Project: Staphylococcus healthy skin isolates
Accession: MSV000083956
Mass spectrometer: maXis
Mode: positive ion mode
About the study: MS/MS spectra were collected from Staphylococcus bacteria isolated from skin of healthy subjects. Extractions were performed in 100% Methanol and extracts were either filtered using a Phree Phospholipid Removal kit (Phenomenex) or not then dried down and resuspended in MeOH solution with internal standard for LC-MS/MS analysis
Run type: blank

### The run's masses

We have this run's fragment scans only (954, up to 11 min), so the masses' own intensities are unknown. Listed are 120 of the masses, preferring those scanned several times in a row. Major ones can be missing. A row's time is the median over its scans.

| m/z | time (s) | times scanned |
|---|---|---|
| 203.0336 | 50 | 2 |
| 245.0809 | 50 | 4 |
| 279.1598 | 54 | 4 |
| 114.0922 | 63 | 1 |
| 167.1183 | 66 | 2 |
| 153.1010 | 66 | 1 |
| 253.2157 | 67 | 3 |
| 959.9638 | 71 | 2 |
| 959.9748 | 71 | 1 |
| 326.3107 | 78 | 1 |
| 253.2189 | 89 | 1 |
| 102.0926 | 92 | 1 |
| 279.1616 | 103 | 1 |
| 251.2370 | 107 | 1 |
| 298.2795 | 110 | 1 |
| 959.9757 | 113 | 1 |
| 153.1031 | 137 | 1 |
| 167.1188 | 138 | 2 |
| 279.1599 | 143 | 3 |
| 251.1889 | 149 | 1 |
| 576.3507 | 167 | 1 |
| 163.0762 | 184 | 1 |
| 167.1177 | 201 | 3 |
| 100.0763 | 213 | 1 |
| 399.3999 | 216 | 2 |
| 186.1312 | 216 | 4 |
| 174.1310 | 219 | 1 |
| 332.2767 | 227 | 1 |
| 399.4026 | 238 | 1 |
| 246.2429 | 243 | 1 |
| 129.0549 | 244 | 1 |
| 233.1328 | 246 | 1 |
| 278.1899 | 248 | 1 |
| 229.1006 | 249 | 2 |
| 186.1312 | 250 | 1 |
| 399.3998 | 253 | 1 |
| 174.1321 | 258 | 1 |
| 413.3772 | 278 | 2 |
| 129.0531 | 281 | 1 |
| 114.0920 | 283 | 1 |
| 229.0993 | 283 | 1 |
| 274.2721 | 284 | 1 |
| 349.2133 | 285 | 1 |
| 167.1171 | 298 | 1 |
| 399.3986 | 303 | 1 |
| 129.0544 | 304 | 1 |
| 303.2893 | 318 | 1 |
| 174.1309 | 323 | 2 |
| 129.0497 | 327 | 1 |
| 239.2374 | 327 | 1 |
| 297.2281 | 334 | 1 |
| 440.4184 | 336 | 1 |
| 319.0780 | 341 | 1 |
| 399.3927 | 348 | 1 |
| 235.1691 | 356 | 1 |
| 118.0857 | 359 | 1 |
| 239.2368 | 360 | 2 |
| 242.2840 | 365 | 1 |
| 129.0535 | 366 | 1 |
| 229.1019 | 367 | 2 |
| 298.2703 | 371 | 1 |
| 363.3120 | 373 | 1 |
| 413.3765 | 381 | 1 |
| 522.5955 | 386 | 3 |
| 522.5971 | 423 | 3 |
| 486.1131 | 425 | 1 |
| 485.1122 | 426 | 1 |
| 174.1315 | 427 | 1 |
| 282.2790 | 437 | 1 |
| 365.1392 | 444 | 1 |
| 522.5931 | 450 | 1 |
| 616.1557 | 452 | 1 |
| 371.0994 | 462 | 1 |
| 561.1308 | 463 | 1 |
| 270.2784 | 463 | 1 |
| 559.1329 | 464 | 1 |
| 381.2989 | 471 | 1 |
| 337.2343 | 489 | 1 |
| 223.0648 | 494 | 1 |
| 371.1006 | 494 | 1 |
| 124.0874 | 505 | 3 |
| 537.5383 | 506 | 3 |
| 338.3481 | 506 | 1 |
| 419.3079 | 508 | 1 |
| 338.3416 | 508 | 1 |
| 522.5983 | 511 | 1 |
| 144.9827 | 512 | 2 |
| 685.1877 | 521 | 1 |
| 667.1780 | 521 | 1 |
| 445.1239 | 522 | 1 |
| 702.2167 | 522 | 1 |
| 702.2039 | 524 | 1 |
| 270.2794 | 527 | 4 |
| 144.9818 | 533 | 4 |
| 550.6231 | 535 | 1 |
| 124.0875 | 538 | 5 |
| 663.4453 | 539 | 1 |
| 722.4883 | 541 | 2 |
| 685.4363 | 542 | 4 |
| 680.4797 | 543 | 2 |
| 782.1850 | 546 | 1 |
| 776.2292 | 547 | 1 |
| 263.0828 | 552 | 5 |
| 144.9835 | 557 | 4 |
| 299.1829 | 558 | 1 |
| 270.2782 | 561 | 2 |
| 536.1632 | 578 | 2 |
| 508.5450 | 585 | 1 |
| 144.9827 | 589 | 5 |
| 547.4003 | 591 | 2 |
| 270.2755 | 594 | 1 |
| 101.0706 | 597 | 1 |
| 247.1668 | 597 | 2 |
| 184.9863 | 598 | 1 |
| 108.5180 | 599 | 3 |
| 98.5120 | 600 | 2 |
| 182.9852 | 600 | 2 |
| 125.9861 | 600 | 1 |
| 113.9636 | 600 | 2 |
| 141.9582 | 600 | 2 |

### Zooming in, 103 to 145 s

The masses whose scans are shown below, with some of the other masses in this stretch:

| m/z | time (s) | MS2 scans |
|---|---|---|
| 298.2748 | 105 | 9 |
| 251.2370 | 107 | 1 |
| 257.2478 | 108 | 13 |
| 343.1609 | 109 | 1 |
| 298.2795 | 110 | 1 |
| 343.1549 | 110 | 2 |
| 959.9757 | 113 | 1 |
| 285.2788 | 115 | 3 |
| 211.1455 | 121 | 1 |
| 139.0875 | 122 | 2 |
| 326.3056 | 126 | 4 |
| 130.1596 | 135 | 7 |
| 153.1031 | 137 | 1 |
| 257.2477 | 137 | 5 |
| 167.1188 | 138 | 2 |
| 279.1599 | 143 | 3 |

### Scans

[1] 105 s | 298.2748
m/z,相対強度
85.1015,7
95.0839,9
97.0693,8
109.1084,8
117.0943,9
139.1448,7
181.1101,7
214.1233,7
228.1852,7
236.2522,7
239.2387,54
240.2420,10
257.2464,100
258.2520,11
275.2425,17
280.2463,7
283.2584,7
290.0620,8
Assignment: Ion formula probably C18H36NO2+. (p = 0.68).
Assigned peaks:
m/z 257.2464 C16H33O2+
m/z 239.2387 C16H31O+
m/z 95.0839 C7H11+
m/z 85.1015 C6H13+

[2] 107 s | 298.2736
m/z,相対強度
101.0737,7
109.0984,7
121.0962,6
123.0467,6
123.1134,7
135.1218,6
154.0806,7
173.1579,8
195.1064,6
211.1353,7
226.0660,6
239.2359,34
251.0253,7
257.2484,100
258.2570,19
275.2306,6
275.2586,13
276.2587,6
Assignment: Ion formula probably C18H36NO2+. (p = 0.89).
Assigned peaks:
m/z 257.2484 C16H33O2+
m/z 239.2359 C16H31O+

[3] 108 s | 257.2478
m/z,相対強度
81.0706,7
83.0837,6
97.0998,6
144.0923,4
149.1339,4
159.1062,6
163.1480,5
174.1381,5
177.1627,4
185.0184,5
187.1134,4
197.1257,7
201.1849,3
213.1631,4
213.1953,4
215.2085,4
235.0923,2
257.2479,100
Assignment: Ion formula probably C16H33O2+. A better scan would help confirm this.

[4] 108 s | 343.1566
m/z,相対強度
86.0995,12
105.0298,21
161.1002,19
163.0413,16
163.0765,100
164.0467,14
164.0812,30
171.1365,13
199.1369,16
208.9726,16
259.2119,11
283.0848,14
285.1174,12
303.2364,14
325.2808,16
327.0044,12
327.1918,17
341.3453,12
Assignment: Ion formula probably C20H23O5+. A better scan would help confirm this. Some main peaks are unassigned, so the spectrum may be mixed.

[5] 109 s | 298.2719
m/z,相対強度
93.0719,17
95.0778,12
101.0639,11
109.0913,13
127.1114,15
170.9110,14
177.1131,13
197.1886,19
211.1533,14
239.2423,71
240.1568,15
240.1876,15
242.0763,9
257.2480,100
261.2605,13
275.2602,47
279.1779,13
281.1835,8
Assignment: Ion formula probably C18H36NO2+. Some main peaks are unassigned, so the spectrum may be mixed.

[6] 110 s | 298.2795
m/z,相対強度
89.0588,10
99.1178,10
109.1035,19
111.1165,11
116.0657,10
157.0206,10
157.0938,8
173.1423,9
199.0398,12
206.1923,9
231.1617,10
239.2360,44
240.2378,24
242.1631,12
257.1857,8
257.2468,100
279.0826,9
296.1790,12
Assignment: Low-mass fragments fit 89.0588 C4H9O2+. No confident formula. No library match.

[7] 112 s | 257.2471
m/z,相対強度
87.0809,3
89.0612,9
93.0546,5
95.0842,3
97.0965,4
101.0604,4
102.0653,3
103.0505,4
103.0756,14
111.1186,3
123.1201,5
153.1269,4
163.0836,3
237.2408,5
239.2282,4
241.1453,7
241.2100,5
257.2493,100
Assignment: Ion C16H33O2+, likely [M+H]+ of C16H32O2; structure open.

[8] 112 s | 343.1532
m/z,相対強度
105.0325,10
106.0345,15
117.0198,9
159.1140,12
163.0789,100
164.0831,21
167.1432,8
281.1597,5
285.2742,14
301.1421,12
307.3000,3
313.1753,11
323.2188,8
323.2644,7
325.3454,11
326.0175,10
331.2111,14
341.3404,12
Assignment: Ion formula probably C20H23O5+. Some main peaks are unassigned, so the spectrum may be mixed.

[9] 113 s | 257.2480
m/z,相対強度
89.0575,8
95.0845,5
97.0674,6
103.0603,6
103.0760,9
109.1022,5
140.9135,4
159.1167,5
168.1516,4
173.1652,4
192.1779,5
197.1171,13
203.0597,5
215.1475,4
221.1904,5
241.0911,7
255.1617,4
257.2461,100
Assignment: Ion formula probably C16H33O2+. A better scan would help confirm this.

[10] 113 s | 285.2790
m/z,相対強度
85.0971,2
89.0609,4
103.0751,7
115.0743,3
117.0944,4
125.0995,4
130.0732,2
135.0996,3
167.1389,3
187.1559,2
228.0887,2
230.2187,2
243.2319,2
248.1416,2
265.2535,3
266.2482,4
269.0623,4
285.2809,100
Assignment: Ion formula probably C18H37O2+.

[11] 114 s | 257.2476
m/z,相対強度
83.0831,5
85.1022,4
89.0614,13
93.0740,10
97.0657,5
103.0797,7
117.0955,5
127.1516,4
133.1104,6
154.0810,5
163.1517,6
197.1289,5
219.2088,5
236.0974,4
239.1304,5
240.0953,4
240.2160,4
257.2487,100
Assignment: Ion formula probably C16H33O2+. A better scan would help confirm this.

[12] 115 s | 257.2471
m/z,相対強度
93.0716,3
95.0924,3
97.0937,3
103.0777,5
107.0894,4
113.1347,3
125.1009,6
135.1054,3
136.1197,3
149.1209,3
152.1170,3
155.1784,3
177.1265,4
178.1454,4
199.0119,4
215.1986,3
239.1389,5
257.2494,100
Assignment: Ion formula probably C16H33O2+. A better scan would help confirm this.

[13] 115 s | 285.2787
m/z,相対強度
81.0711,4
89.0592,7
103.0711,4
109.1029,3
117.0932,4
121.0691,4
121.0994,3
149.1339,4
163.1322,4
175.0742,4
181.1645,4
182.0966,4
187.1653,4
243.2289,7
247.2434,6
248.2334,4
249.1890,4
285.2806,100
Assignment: Ion formula probably C18H37O2+.

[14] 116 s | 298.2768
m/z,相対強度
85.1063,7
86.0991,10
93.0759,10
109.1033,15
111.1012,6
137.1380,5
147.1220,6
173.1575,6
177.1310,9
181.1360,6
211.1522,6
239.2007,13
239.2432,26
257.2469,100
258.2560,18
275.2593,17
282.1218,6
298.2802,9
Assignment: Ion formula probably C18H36NO2+. A better scan would help confirm this. (p = 0.81).
Assigned peaks:
m/z 257.2469 C16H33O2+
m/z 239.2007 C15H27O2+

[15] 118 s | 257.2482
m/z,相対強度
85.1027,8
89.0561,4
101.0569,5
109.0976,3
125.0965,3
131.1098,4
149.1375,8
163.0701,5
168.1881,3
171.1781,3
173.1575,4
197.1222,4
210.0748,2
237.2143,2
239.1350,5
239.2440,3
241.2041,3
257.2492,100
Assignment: Ion formula probably C16H33O2+. A better scan would help confirm this.

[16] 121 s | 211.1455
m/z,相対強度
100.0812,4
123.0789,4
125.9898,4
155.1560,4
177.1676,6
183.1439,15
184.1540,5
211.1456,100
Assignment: Ion formula probably C11H19N2O2+. A better scan would help confirm this.

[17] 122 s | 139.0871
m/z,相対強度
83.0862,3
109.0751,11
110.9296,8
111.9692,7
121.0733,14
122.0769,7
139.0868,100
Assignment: Composition C7H11N2O+; not identified further. A better scan would help confirm this.

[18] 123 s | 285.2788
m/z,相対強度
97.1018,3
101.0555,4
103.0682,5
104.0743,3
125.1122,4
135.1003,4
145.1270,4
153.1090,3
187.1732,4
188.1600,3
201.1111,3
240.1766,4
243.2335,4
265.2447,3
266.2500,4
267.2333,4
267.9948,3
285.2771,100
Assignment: Ion formula probably C18H37O2+. A better scan would help confirm this.

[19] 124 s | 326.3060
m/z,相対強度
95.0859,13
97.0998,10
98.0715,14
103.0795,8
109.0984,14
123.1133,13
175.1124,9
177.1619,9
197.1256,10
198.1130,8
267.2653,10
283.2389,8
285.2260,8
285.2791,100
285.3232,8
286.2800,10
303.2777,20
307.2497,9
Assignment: Ion formula probably C20H40NO2+. (p = 0.59).
Assigned peaks:
m/z 285.2791 C18H37O2+
m/z 267.2653 C18H35O+
m/z 177.1619 C13H21+
m/z 97.0998 C7H13+
m/z 95.0859 C7H11+

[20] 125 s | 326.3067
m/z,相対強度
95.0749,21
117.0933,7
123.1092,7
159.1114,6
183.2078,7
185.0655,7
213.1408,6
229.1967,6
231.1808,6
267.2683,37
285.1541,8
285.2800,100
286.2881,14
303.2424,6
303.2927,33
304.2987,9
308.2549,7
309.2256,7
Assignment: Ion formula probably C20H40NO2+. (p = 0.75).
Assigned peaks:
m/z 285.2800 C18H37O2+
m/z 267.2683 C18H35O+

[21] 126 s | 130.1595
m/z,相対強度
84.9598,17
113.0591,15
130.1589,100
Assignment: Composition C8H20N+; not identified further. A better scan would help confirm this.

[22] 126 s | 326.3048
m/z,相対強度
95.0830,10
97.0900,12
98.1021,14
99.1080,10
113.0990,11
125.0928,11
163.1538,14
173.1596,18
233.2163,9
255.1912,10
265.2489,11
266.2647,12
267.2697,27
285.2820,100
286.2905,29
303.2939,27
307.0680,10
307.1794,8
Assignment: Ion formula probably C20H40NO2+. Some main peaks are unassigned, so the spectrum may be mixed.

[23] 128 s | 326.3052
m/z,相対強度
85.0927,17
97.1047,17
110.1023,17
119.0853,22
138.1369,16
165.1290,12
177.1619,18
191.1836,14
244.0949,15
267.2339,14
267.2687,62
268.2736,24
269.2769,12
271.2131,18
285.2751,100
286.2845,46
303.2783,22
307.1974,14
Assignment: Ion formula probably C20H40NO2+. (p = 0.85).
Assigned peaks:
m/z 285.2751 C18H37O2+
m/z 267.2687 C18H35O+
m/z 267.2339 C17H31O2+
m/z 177.1619 C13H21+
m/z 165.1290 C11H17O+
m/z 119.0853 C9H11+
Structure candidates for C20H36O2 [M+NH4]+, most likely first:
Sclareol, C=CC(C)(O)CCC1C(C)(O)CCC2C(C)(C)CCCC21C (0.12)
other (0.88)

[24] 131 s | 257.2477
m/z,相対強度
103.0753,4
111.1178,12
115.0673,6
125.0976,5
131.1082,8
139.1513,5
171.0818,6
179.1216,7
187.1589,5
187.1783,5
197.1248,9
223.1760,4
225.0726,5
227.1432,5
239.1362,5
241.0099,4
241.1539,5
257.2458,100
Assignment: Ion formula probably C16H33O2+. A better scan would help confirm this.

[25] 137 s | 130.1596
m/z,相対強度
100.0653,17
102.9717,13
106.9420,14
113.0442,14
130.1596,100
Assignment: Ion formula probably C8H20N+. A better scan would help confirm this.

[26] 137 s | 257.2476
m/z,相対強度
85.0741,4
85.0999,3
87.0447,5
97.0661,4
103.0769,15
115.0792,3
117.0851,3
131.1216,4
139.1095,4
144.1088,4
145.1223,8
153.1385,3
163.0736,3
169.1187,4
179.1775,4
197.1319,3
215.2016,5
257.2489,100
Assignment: Ion formula probably C16H33O2+.

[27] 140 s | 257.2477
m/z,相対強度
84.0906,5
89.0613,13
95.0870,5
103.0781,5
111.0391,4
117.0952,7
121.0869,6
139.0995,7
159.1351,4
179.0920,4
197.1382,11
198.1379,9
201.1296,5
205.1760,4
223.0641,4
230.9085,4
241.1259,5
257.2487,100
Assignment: Ion formula probably C16H33O2+.

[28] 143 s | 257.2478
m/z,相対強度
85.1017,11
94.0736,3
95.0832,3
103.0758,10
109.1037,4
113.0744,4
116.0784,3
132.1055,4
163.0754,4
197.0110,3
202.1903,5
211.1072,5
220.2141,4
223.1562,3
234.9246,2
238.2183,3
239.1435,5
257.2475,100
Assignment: Ion C16H33O2+, likely [M+H]+ of C16H32O2; structure open.

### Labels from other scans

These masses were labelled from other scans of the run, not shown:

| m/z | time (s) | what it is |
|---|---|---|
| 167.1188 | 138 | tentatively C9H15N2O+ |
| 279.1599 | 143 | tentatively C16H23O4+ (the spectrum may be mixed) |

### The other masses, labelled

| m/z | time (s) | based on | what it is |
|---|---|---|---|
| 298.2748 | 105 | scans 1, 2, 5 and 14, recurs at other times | tentatively C18H36NO2+ (perhaps background, or a peak's tail) |
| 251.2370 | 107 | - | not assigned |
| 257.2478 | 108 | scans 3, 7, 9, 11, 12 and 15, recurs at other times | probably C16H32O2 [M+H]+ (perhaps background, or a peak's tail) |
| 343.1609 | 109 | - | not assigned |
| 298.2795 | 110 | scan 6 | not assigned |
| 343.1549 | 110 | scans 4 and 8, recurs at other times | tentatively C20H23O5+ (the spectrum may be mixed) (perhaps background, or a peak's tail) |
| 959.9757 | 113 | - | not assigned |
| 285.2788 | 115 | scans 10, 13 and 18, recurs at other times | tentatively C18H37O2+ (perhaps background, or a peak's tail) |
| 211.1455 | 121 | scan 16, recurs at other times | tentatively C11H19N2O2+ (perhaps background, or a peak's tail) |
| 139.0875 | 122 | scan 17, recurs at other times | probably C7H11N2O+ (perhaps background, or a peak's tail) |
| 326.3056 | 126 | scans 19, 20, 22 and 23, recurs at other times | tentatively C20H40NO2+ (perhaps background, or a peak's tail) |
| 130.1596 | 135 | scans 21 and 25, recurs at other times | probably C8H20N+ (perhaps background, or a peak's tail) |
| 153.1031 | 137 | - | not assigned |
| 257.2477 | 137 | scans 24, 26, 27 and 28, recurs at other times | probably C16H32O2 [M+H]+ (perhaps background, or a peak's tail) |